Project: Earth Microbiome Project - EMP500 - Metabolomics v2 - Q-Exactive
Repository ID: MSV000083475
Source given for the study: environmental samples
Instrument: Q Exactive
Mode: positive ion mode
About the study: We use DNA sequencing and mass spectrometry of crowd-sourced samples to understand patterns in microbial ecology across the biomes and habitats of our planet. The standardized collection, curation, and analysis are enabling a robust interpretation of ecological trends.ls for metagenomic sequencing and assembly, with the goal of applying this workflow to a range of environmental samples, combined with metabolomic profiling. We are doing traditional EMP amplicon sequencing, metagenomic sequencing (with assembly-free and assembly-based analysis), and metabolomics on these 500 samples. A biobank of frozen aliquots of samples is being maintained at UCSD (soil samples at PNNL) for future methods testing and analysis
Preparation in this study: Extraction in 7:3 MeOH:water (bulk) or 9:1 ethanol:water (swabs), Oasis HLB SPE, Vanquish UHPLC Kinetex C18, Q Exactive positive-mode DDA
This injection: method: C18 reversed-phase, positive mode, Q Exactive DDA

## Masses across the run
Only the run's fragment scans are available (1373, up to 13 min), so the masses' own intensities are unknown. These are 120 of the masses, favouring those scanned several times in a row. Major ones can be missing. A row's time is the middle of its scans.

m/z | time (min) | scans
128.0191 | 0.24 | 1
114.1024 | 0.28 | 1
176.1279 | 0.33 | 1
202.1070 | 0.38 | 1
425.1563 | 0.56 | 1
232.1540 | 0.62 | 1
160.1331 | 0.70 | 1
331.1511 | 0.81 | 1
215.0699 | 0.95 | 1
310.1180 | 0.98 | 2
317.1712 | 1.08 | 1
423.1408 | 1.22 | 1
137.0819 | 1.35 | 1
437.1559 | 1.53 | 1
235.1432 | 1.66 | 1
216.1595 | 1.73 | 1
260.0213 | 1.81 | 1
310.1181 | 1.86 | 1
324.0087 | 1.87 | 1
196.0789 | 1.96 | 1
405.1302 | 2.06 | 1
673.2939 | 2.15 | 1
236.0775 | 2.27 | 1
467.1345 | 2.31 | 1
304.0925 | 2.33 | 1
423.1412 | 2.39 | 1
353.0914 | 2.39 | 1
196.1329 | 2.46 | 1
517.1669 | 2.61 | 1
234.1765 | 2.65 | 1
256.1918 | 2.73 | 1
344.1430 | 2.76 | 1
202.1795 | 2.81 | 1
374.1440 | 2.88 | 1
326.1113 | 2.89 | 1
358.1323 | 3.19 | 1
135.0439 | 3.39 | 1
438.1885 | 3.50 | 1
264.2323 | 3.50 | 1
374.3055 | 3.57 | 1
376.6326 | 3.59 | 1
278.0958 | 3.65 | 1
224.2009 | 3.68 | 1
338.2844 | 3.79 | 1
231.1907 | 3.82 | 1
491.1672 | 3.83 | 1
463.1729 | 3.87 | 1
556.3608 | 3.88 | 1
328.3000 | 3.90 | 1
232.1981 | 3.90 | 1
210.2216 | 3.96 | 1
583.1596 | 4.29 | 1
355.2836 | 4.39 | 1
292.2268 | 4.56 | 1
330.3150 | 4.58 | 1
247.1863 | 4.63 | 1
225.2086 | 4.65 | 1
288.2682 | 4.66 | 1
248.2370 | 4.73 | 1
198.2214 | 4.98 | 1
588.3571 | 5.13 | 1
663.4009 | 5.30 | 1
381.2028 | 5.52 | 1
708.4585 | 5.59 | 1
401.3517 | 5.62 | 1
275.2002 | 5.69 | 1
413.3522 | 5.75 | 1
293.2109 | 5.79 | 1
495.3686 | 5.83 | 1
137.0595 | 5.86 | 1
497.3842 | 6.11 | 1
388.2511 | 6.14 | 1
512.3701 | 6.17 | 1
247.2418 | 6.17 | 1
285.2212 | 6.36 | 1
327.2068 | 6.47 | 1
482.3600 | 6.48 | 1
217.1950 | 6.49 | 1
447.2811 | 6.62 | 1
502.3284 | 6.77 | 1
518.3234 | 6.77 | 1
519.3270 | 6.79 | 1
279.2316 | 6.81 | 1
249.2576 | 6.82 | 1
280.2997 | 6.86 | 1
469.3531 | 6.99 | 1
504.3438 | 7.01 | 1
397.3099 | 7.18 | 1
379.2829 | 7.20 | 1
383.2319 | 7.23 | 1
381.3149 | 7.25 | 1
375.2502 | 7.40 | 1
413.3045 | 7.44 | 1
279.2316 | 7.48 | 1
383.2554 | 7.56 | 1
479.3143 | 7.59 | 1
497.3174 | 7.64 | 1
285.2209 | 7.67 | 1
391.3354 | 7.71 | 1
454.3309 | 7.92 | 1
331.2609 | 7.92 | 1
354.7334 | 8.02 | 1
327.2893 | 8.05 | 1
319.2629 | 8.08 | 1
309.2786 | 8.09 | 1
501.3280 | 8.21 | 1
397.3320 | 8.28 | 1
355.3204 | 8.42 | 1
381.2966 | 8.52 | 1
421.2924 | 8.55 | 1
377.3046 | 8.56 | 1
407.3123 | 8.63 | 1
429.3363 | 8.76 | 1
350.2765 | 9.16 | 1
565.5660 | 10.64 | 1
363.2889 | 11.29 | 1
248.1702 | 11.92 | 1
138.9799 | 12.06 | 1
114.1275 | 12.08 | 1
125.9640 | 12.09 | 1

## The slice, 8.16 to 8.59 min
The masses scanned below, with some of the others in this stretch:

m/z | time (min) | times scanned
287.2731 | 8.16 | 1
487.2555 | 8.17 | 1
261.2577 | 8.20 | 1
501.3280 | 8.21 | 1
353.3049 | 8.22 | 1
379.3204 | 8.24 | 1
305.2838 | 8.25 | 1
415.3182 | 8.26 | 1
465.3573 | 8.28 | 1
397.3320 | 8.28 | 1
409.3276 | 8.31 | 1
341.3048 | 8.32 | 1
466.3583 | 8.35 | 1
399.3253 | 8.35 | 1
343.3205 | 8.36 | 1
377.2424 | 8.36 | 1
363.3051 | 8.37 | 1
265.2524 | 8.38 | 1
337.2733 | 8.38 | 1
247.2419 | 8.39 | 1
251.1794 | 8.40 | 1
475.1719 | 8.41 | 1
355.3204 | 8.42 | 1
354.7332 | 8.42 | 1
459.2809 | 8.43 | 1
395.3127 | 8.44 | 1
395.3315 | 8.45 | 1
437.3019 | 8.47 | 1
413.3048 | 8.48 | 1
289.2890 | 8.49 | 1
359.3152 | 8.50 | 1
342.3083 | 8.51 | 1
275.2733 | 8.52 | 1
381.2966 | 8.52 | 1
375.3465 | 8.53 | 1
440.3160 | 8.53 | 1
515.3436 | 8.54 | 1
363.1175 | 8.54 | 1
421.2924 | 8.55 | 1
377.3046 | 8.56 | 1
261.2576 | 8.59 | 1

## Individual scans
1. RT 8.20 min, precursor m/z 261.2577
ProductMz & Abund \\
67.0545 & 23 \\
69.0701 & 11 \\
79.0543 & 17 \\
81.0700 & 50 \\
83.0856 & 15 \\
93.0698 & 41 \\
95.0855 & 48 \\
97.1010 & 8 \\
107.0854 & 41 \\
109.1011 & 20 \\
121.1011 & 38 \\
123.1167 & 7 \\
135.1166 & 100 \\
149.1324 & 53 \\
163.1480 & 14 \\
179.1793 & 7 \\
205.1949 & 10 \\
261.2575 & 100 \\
Ion formula C19H33+; adduct and structure open. (p = 1.00).
Assigned peaks:
- 261.2575 = precursor
- 205.1949 = C15H25+ (C4H8 lost)
- 179.1793 = C13H23+ (C6H10 lost)
- 163.1480 = C12H19+ (C7H14 lost)
- 149.1324 = C11H17+
- 135.1166 = C10H15+
- 123.1167 = C9H15+
- 109.1011 = C8H13+
- 107.0854 = C8H11+
- 97.1010 = C7H13+
- 95.0855 = C7H11+
- 93.0698 = C7H9+
- 83.0856 = C6H11+
- 81.0700 = C6H9+
- 79.0543 = C6H7+
- 69.0701 = C5H9+
- 67.0545 = C5H7+

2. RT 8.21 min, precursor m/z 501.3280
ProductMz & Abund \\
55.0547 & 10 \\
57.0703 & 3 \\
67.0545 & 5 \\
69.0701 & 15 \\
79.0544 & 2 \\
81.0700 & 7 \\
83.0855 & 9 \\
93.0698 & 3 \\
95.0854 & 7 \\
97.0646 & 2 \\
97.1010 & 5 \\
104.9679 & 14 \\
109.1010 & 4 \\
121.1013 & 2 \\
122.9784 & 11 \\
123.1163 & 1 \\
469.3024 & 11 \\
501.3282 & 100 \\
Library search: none. No confident formula. Losses from the precursor: CH4O to 469.3024. Low-mass fragments fit 123.1163 C9H15+, 109.1010 C8H13+, 97.1010 C7H13+, 97.0646 C6H9O+, 95.0854 C7H11+, 93.0698 C7H9+, 83.0855 C6H11+, 81.0700 C6H9+, 79.0544 C6H7+, 69.0701 C5H9+, 67.0545 C5H7+.

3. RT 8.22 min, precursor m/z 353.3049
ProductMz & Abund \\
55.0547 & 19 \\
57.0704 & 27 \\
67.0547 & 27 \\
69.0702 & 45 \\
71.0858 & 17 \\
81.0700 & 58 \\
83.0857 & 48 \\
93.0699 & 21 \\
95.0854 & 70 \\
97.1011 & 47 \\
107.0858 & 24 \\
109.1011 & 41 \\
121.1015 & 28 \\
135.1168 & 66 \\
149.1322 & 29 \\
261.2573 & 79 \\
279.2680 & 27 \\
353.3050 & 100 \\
Likely the lipid MG 19:1 (C22H42O4, [M+H-H2O]+). (p = 0.83).
Assigned peaks:
- 353.3050 = precursor
- 279.2680 = C19H35O+ (C3H6O2 lost)
- 261.2573 = C19H33+ (C3H8O3 lost)
- 149.1322 = C11H17+
- 135.1168 = C10H15+
- 109.1011 = C8H13+
- 107.0858 = C8H11+
- 97.1011 = C7H13+
- 95.0854 = C7H11+
- 93.0699 = C7H9+
- 83.0857 = C6H11+
- 81.0700 = C6H9+
- 71.0858 = C5H11+
- 69.0702 = C5H9+
- 67.0547 = C5H7+
- 57.0704 = C4H9+
- 55.0547 = C4H7+

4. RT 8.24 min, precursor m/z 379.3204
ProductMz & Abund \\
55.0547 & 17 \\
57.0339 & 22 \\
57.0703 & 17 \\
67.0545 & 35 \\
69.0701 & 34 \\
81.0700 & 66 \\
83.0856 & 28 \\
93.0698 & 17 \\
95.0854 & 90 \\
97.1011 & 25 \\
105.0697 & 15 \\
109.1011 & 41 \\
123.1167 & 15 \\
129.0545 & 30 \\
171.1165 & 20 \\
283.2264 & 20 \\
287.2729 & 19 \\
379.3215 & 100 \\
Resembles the [M+H-H2O]+ spectrum of MG 16:1 (m/z 311.2581); the precursor differs by +C5H8. That gives C24H43O3+. The link is tentative.
Assigned peaks:
- 379.3215 = precursor
- 287.2729 = C21H35+ (C3H8O3 lost)
- 123.1167 = C9H15+
- 109.1011 = C8H13+
- 105.0697 = C8H9+
- 97.1011 = C7H13+
- 95.0854 = C7H11+
- 93.0698 = C7H9+
- 83.0856 = C6H11+
- 81.0700 = C6H9+
- 69.0701 = C5H9+
- 67.0545 = C5H7+
- 57.0703 = C4H9+
- 57.0339 = C3H5O+
- 55.0547 = C4H7+

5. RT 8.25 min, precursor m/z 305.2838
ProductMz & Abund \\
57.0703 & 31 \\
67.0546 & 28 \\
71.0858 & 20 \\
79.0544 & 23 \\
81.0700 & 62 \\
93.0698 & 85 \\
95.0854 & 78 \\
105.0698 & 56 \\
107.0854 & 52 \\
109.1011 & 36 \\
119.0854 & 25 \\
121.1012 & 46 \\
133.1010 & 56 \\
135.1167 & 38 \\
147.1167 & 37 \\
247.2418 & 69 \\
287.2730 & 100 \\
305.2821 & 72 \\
Ion formula C21H37O+; adduct and structure open. (p = 1.00).
Assigned peaks:
- 305.2821 = precursor
- 287.2730 = C21H35+ (H2O lost)
- 247.2418 = C18H31+ (C3H6O lost)
- 147.1167 = C11H15+
- 135.1167 = C10H15+
- 133.1010 = C10H13+
- 119.0854 = C9H11+
- 109.1011 = C8H13+
- 107.0854 = C8H11+
- 105.0698 = C8H9+
- 95.0854 = C7H11+
- 93.0698 = C7H9+
- 81.0700 = C6H9+
- 79.0544 = C6H7+
- 71.0858 = C5H11+
- 67.0546 = C5H7+
- 57.0703 = C4H9+

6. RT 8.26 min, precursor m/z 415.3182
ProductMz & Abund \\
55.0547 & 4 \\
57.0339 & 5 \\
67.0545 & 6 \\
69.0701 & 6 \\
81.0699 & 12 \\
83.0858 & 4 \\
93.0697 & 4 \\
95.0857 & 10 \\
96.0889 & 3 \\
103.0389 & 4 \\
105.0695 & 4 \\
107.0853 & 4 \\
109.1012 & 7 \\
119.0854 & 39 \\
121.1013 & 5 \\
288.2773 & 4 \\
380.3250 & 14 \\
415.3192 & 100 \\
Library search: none. No confident formula. Low-mass fragments fit 119.0854 C9H11+, 109.1012 C8H13+, 107.0853 C8H11+, 105.0695 C8H9+, 103.0389 C4H7O3+, 95.0857 C7H11+, 93.0697 C7H9+, 83.0858 C6H11+, 81.0699 C6H9+, 69.0701 C5H9+, 67.0545 C5H7+.

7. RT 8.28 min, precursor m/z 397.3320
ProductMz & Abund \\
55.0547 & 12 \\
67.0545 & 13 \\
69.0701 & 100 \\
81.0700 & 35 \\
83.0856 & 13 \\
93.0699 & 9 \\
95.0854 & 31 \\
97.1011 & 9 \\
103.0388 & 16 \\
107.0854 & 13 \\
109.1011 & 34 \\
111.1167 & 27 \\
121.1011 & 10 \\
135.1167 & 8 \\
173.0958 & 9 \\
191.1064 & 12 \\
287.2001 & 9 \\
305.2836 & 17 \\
Ion formula C24H45O4+; adduct and structure open. (p = 1.00). Likely class: Fatty Acyls.
Assigned peaks:
- 305.2836 = C21H37O+ (C3H8O3 lost)
- 191.1064 = C12H15O2+
- 173.0958 = C12H13O+
- 135.1167 = C10H15+
- 111.1167 = C8H15+
- 109.1011 = C8H13+
- 107.0854 = C8H11+
- 103.0388 = C4H7O3+
- 97.1011 = C7H13+
- 95.0854 = C7H11+
- 93.0699 = C7H9+
- 83.0856 = C6H11+
- 81.0700 = C6H9+
- 69.0701 = C5H9+
- 67.0545 = C5H7+
- 55.0547 = C4H7+

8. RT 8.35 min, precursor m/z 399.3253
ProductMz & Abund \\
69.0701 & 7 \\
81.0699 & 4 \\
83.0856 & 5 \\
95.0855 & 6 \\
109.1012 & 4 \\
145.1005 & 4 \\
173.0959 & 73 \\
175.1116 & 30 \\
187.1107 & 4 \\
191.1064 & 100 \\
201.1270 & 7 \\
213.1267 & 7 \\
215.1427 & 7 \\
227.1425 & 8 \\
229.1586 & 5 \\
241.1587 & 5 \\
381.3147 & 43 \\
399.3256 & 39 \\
Ion C27H43O2+, likely [M+H]+ of C27H42O2; structure open. (p = 0.90).
Structure candidates for C27H42O2 [M+H]+, most likely first:
- CC(C)CCCC(C)C1CCC2C3=C(CCC21C)C1(C)CCC(O)CC1=CC3=O: 0.44
- CC1=C(C=CC2=CCCC3(C)C2CCC3C(C)CCCC(C)C)CC(O)CC1=O: 0.06
- not listed: 0.50
Assigned peaks:
- 399.3256 = precursor
- 381.3147 = C27H41O+ (H2O lost)
- 241.1587 = C17H21O+
- 229.1586 = C16H21O+
- 227.1425 = C16H19O+
- 215.1427 = C15H19O+
- 213.1267 = C15H17O+
- 201.1270 = C14H17O+
- 191.1064 = C12H15O2+
- 187.1107 = C13H15O+
- 175.1116 = C12H15O+
- 173.0959 = C12H13O+
- 95.0855 = C7H11+
- 83.0856 = C6H11+
- 69.0701 = C5H9+

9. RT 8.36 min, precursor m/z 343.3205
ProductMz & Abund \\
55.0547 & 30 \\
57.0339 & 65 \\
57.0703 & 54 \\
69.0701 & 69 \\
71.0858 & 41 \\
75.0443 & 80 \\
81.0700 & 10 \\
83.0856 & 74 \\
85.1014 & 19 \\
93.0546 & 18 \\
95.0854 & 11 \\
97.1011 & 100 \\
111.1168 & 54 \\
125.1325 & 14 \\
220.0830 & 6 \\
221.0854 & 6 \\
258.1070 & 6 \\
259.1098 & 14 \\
Likely the lipid MG O-18:1 (C21H42O3, [M+H]+). (p = 0.75).
Assigned peaks:
- 125.1325 = C9H17+
- 111.1168 = C8H15+
- 97.1011 = C7H13+
- 95.0854 = C7H11+
- 93.0546 = C3H9O3+
- 85.1014 = C6H13+
- 83.0856 = C6H11+
- 81.0700 = C6H9+
- 75.0443 = C3H7O2+
- 71.0858 = C5H11+
- 69.0701 = C5H9+
- 57.0703 = C4H9+
- 57.0339 = C3H5O+
- 55.0547 = C4H7+

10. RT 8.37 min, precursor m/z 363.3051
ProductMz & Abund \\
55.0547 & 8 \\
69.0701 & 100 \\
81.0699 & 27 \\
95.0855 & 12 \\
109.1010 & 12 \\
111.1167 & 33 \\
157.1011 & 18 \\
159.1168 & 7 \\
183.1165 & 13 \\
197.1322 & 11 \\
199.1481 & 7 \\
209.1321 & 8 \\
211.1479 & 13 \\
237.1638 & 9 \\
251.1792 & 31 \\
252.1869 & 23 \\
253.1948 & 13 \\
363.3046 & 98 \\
Ion formula C27H39+; adduct and structure open. (p = 0.99). Likely class: Steroids and steroid derivatives.
Assigned peaks:
- 363.3046 = precursor
- 253.1948 = C19H25+
- 252.1869 = C19H24+•
- 251.1792 = C19H23+
- 237.1638 = C18H21+
- 211.1479 = C16H19+
- 209.1321 = C16H17+
- 199.1481 = C15H19+
- 197.1322 = C15H17+
- 183.1165 = C14H15+
- 159.1168 = C12H15+
- 157.1011 = C12H13+
- 111.1167 = C8H15+
- 109.1010 = C8H13+
- 95.0855 = C7H11+
- 81.0699 = C6H9+
- 69.0701 = C5H9+
- 55.0547 = C4H7+

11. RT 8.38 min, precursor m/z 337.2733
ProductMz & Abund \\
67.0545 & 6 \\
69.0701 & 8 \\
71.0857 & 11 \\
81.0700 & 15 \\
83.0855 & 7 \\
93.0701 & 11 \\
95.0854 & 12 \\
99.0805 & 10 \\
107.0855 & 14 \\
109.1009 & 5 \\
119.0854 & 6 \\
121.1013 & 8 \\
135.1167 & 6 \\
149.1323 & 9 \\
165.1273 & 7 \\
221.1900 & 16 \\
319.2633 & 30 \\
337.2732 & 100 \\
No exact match. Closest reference: FA 18:3;O ([M+H]+ 295.2268), shifted by +42.0470 (+C3H6). That gives C21H36O3 ([M+H]+). Suggests C3H6 more (longer chain). The formula is firmer than the structure.
Assigned peaks:
- 337.2732 = precursor
- 319.2633 = C21H35O2+ (H2O lost)
- 221.1900 = C15H25O+
- 149.1323 = C11H17+
- 135.1167 = C10H15+
- 119.0854 = C9H11+
- 109.1009 = C8H13+
- 107.0855 = C8H11+
- 99.0805 = C6H11O+
- 95.0854 = C7H11+
- 93.0701 = C7H9+
- 83.0855 = C6H11+
- 81.0700 = C6H9+
- 71.0857 = C5H11+
- 69.0701 = C5H9+
- 67.0545 = C5H7+

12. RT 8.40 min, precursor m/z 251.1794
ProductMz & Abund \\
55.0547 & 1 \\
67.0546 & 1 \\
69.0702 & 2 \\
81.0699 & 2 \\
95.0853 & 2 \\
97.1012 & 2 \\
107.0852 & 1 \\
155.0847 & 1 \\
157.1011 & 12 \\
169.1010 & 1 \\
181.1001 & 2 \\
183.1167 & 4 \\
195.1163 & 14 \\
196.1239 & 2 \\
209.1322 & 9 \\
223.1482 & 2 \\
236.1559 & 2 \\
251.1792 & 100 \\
Ion formula C19H23+; adduct and structure open. (p = 0.99).
Assigned peaks:
- 251.1792 = precursor
- 236.1559 = C18H20+•
- 223.1482 = C17H19+ (C2H4 lost)
- 209.1322 = C16H17+ (C3H6 lost)
- 196.1239 = C15H16+•
- 195.1163 = C15H15+ (C4H8 lost)
- 183.1167 = C14H15+ (C5H8 lost)
- 181.1001 = C14H13+ (C5H10 lost)
- 169.1010 = C13H13+ (C6H10 lost)
- 157.1011 = C12H13+ (C7H10 lost)
- 155.0847 = C12H11+ (C7H12 lost)
- 107.0852 = C8H11+
- 97.1012 = C7H13+
- 95.0853 = C7H11+
- 81.0699 = C6H9+
- 69.0702 = C5H9+
- 67.0546 = C5H7+
- 55.0547 = C4H7+

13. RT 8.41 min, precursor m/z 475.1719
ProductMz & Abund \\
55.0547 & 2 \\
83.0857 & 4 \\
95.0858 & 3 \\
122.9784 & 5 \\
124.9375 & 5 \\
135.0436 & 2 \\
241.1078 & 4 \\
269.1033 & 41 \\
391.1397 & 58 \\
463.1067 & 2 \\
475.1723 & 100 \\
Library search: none. Ranked ion formulas (unconfirmed): C24H31N2O4S2+ 0.43. Low-mass fragments fit 83.0857 C6H11+.

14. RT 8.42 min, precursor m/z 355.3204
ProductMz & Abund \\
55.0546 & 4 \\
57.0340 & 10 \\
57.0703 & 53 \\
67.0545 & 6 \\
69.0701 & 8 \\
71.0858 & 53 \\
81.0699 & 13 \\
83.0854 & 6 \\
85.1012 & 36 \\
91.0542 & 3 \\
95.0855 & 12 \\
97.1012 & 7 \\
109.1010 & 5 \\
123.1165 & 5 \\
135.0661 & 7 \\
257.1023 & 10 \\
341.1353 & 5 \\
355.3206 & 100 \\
Ion C22H43O3+, likely [M+H-H2O]+ of C22H44O4; structure open. (p = 0.73). Likely class: Glycerolipids.
Assigned peaks:
- 355.3206 = precursor
- 123.1165 = C9H15+
- 109.1010 = C8H13+
- 97.1012 = C7H13+
- 95.0855 = C7H11+
- 91.0542 = C7H7+
- 85.1012 = C6H13+
- 83.0854 = C6H11+
- 81.0699 = C6H9+
- 71.0858 = C5H11+
- 69.0701 = C5H9+
- 67.0545 = C5H7+
- 57.0703 = C4H9+
- 57.0340 = C3H5O+
- 55.0546 = C4H7+

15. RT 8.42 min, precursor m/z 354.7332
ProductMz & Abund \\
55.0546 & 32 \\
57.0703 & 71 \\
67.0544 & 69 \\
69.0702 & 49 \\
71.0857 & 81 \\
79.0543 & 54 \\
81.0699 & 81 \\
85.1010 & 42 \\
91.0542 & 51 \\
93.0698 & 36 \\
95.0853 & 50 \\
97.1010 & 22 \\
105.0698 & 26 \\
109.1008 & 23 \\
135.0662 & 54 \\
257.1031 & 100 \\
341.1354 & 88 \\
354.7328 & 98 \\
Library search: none. No confident formula. Low-mass fragments fit 135.0662 C6H7N4+, 109.1008 C8H13+, 105.0698 C8H9+, 97.1010 C7H13+, 95.0853 C7H11+, 93.0698 C7H9+, 91.0542 C7H7+, 85.1010 C6H13+, 81.0699 C6H9+, 79.0543 C6H7+, 71.0857 C5H11+, 69.0702 C5H9+, 67.0544 C5H7+, 57.0703 C4H9+, 55.0546 C4H7+.

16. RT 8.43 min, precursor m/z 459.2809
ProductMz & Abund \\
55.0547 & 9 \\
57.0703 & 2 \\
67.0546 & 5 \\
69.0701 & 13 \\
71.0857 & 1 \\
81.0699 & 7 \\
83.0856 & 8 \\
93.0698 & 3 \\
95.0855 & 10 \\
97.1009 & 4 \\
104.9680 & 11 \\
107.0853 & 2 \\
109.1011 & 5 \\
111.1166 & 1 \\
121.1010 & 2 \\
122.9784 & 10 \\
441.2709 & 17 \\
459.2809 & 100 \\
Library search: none. No confident formula. Losses from the precursor: H2O to 441.2709. Low-mass fragments fit 111.1166 C8H15+, 109.1011 C8H13+, 107.0853 C8H11+, 97.1009 C7H13+, 95.0855 C7H11+, 93.0698 C7H9+, 83.0856 C6H11+, 81.0699 C6H9+, 71.0857 C5H11+, 69.0701 C5H9+, 67.0546 C5H7+.

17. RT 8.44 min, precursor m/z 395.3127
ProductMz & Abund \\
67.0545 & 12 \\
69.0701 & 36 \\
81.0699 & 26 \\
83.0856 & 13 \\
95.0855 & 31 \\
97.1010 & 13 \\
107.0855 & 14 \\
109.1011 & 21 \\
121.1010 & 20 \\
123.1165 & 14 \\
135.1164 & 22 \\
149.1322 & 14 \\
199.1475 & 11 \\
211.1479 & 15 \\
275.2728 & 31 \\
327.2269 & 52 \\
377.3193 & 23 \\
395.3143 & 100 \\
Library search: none. No confident formula. Low-mass fragments fit 149.1322 C11H17+, 135.1164 C10H15+, 123.1165 C9H15+, 109.1011 C8H13+, 107.0855 C8H11+, 97.1010 C7H13+, 95.0855 C7H11+, 83.0856 C6H11+, 81.0699 C6H9+, 69.0701 C5H9+, 67.0545 C5H7+.

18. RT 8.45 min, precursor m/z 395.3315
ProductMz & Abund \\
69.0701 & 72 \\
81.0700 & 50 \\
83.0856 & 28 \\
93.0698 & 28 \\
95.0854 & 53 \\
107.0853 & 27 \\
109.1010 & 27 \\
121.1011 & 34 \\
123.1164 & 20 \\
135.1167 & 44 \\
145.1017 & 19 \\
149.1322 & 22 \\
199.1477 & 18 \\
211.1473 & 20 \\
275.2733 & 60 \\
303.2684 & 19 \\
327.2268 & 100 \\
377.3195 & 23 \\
Ion formula C28H43O+; adduct and structure open. (p = 1.00). Likely class: Steroids and steroid derivatives.
Structure candidates, most likely first:
- Cerevisterol, CC(C)C(C)C=CC(C)C1CCC2C3=CC(O)C4(O)CC(O)CCC4(C)C3CCC21C as [M+H-2H2O]+: 0.11
- CC(C)=C(C)C=CC(C)C1CCC2C3=CC=C4CC(O)CCC4(C)C3CCC21C as [M+H]+: 0.10
- CC(C)=C(C)C=CC(C)C1CCC2C3=CC=C4CCCC(O)C4(C)C3CCC21C as [M+H]+: 0.08
- not listed: 0.71
Assigned peaks:
- 377.3195 = C28H41+ (H2O lost)
- 303.2684 = C21H35O+ (C7H8 lost)
- 275.2733 = C20H35+
- 211.1473 = C16H19+
- 199.1477 = C15H19+
- 149.1322 = C11H17+
- 145.1017 = C11H13+
- 135.1167 = C10H15+
- 123.1164 = C9H15+
- 109.1010 = C8H13+
- 107.0853 = C8H11+
- 95.0854 = C7H11+
- 93.0698 = C7H9+
- 83.0856 = C6H11+
- 81.0700 = C6H9+
- 69.0701 = C5H9+

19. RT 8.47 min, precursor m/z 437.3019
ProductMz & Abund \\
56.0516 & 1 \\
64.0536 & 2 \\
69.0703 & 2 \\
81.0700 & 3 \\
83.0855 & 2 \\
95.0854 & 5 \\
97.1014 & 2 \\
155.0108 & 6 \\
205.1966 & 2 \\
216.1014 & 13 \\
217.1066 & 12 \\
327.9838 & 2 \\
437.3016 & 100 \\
Ion formula C27H42NaO3+; adduct and structure open. Another ion of the same compound would help confirm this.

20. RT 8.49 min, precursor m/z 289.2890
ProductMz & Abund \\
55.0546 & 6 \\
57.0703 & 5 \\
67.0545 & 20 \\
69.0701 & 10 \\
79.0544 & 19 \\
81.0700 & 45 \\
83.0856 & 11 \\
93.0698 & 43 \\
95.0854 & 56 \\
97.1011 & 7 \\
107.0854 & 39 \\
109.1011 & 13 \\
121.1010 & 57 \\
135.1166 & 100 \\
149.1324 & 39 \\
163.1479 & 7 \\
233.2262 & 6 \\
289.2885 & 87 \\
Ion formula C21H37+; adduct and structure open. (p = 1.00).
Assigned peaks:
- 289.2885 = precursor
- 233.2262 = C17H29+ (C4H8 lost)
- 163.1479 = C12H19+
- 149.1324 = C11H17+
- 135.1166 = C10H15+
- 109.1011 = C8H13+
- 107.0854 = C8H11+
- 97.1011 = C7H13+
- 95.0854 = C7H11+
- 93.0698 = C7H9+
- 83.0856 = C6H11+
- 81.0700 = C6H9+
- 79.0544 = C6H7+
- 69.0701 = C5H9+
- 67.0545 = C5H7+
- 57.0703 = C4H9+
- 55.0546 = C4H7+

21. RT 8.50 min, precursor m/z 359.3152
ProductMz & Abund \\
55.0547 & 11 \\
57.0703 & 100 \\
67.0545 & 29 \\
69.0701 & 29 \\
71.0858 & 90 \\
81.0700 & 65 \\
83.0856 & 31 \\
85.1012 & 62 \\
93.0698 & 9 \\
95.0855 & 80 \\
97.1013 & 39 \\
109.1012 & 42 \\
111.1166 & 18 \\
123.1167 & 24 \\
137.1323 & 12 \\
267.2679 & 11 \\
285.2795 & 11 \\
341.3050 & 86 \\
Ion C21H43O4+, likely [M+H]+ of C21H42O4; structure open. (p = 0.99). Likely class: Glycerolipids.
Assigned peaks:
- 341.3050 = C21H41O3+ (H2O lost)
- 285.2795 = C18H37O2+ (C3H6O2 lost)
- 267.2679 = C18H35O+ (C3H8O3 lost)
- 137.1323 = C10H17+
- 123.1167 = C9H15+
- 111.1166 = C8H15+
- 109.1012 = C8H13+
- 97.1013 = C7H13+
- 95.0855 = C7H11+
- 93.0698 = C7H9+
- 85.1012 = C6H13+
- 83.0856 = C6H11+
- 81.0700 = C6H9+
- 71.0858 = C5H11+
- 69.0701 = C5H9+
- 67.0545 = C5H7+
- 57.0703 = C4H9+
- 55.0547 = C4H7+

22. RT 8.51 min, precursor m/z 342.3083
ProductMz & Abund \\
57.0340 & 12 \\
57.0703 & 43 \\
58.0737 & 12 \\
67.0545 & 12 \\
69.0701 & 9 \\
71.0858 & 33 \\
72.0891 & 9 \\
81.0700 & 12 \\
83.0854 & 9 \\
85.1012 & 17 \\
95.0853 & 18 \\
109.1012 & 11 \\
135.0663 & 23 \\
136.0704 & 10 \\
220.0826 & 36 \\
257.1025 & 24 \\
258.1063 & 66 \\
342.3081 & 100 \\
Best ion formula, uncertain: C21H41O3+. The selected precursor is its M+1 isotope peak.

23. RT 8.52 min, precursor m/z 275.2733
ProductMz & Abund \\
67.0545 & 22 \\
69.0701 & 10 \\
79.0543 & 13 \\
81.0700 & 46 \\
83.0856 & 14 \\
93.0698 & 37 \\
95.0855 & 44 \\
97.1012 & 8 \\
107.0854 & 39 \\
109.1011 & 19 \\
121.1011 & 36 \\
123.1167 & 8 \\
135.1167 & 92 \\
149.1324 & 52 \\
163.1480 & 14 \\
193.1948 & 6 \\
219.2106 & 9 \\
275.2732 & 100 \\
Ion formula C20H35+; adduct and structure open. (p = 1.00).
Assigned peaks:
- 275.2732 = precursor
- 219.2106 = C16H27+ (C4H8 lost)
- 193.1948 = C14H25+ (C6H10 lost)
- 163.1480 = C12H19+
- 149.1324 = C11H17+
- 135.1167 = C10H15+
- 123.1167 = C9H15+
- 109.1011 = C8H13+
- 107.0854 = C8H11+
- 97.1012 = C7H13+
- 95.0855 = C7H11+
- 93.0698 = C7H9+
- 83.0856 = C6H11+
- 81.0700 = C6H9+
- 79.0543 = C6H7+
- 69.0701 = C5H9+
- 67.0545 = C5H7+

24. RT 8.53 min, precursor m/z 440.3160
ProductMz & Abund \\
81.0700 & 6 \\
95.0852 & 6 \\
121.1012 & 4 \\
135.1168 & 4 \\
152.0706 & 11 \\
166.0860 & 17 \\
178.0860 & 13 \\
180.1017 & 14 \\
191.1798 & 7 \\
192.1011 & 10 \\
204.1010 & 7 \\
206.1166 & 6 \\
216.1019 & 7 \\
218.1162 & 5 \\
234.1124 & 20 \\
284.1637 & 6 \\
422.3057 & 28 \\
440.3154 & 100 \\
Ion formula C28H42NO3+; adduct and structure open. (p = 0.99).
Assigned peaks:
- 440.3154 = precursor
- 422.3057 = C28H40NO2+ (H2O lost)
- 284.1637 = C18H22NO2+
- 234.1124 = C13H16NO3+
- 216.1019 = C13H14NO2+
- 206.1166 = C12H16NO2+
- 204.1010 = C12H14NO2+
- 192.1011 = C11H14NO2+
- 191.1798 = C14H23+
- 180.1017 = C10H14NO2+
- 178.0860 = C10H12NO2+
- 166.0860 = C9H12NO2+
- 152.0706 = C8H10NO2+
- 135.1168 = C10H15+
- 95.0852 = C7H11+
- 81.0700 = C6H9+

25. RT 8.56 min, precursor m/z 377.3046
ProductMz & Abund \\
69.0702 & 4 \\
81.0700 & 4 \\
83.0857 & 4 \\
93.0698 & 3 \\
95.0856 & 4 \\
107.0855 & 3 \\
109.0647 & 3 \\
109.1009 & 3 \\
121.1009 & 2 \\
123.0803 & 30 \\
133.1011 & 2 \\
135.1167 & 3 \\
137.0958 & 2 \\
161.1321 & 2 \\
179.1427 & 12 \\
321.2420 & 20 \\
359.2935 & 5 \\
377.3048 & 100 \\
Ion formula C24H41O3+; adduct and structure open. (p = 0.99).
Assigned peaks:
- 377.3048 = precursor
- 359.2935 = C24H39O2+ (H2O lost)
- 321.2420 = C20H33O3+ (C4H8 lost)
- 179.1427 = C12H19O+
- 161.1321 = C12H17+
- 137.0958 = C9H13O+
- 135.1167 = C10H15+
- 133.1011 = C10H13+
- 123.0803 = C8H11O+
- 109.1009 = C8H13+
- 109.0647 = C7H9O+
- 107.0855 = C8H11+
- 95.0856 = C7H11+
- 93.0698 = C7H9+
- 83.0857 = C6H11+
- 81.0700 = C6H9+
- 69.0702 = C5H9+

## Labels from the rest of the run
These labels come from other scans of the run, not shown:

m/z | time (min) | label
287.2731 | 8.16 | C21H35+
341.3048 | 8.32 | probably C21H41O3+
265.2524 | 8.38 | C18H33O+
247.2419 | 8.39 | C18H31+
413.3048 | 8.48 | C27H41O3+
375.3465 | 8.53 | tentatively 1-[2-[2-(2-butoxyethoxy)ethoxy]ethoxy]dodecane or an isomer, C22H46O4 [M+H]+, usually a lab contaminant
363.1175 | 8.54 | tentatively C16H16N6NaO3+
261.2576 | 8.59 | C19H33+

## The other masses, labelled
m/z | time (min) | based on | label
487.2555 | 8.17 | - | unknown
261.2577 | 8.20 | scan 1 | C19H33+
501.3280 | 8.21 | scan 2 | unknown
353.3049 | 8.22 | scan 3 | likely MG 19:1, C22H42O4 [M+H-H2O]+
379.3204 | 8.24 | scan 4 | C24H43O3+
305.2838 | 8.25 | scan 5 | C21H37O+
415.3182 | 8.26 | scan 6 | unknown
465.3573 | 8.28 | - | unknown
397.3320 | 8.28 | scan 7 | C24H45O4+
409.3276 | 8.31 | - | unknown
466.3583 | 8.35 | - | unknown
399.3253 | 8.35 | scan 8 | probably C27H42O2 [M+H]+
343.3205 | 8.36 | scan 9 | likely MG O-18:1, C21H42O3 [M+H]+
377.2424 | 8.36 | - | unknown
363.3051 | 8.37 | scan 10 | C27H39+
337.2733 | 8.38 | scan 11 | probably C21H36O3 [M+H]+
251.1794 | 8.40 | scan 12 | C19H23+
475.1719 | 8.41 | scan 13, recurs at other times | unknown (perhaps background, or a peak's tail)
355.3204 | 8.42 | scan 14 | probably C22H44O4 [M+H-H2O]+
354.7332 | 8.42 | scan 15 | unknown
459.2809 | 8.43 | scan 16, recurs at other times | unknown (perhaps background, or a peak's tail)
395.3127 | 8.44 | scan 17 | unknown
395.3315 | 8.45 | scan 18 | C28H43O+
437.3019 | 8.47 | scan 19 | probably C27H42NaO3+
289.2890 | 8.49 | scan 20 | C21H37+
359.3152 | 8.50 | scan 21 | probably C21H42O4 [M+H]+
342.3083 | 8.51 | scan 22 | perhaps an isotope peak of C21H41O3+
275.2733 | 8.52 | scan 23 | C20H35+
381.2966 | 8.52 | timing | probably [M+Na]+ of the molecule that gives 359.3152 (C21H42O4)
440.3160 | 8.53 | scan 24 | C28H42NO3+
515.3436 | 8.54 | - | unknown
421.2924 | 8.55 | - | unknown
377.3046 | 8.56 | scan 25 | C24H41O3+

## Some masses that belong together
- At 8.50 min, 2 masses probably come from one molecule, C21H42O4: 359.3152 [M+H]+ and 381.2966 [M+Na]+.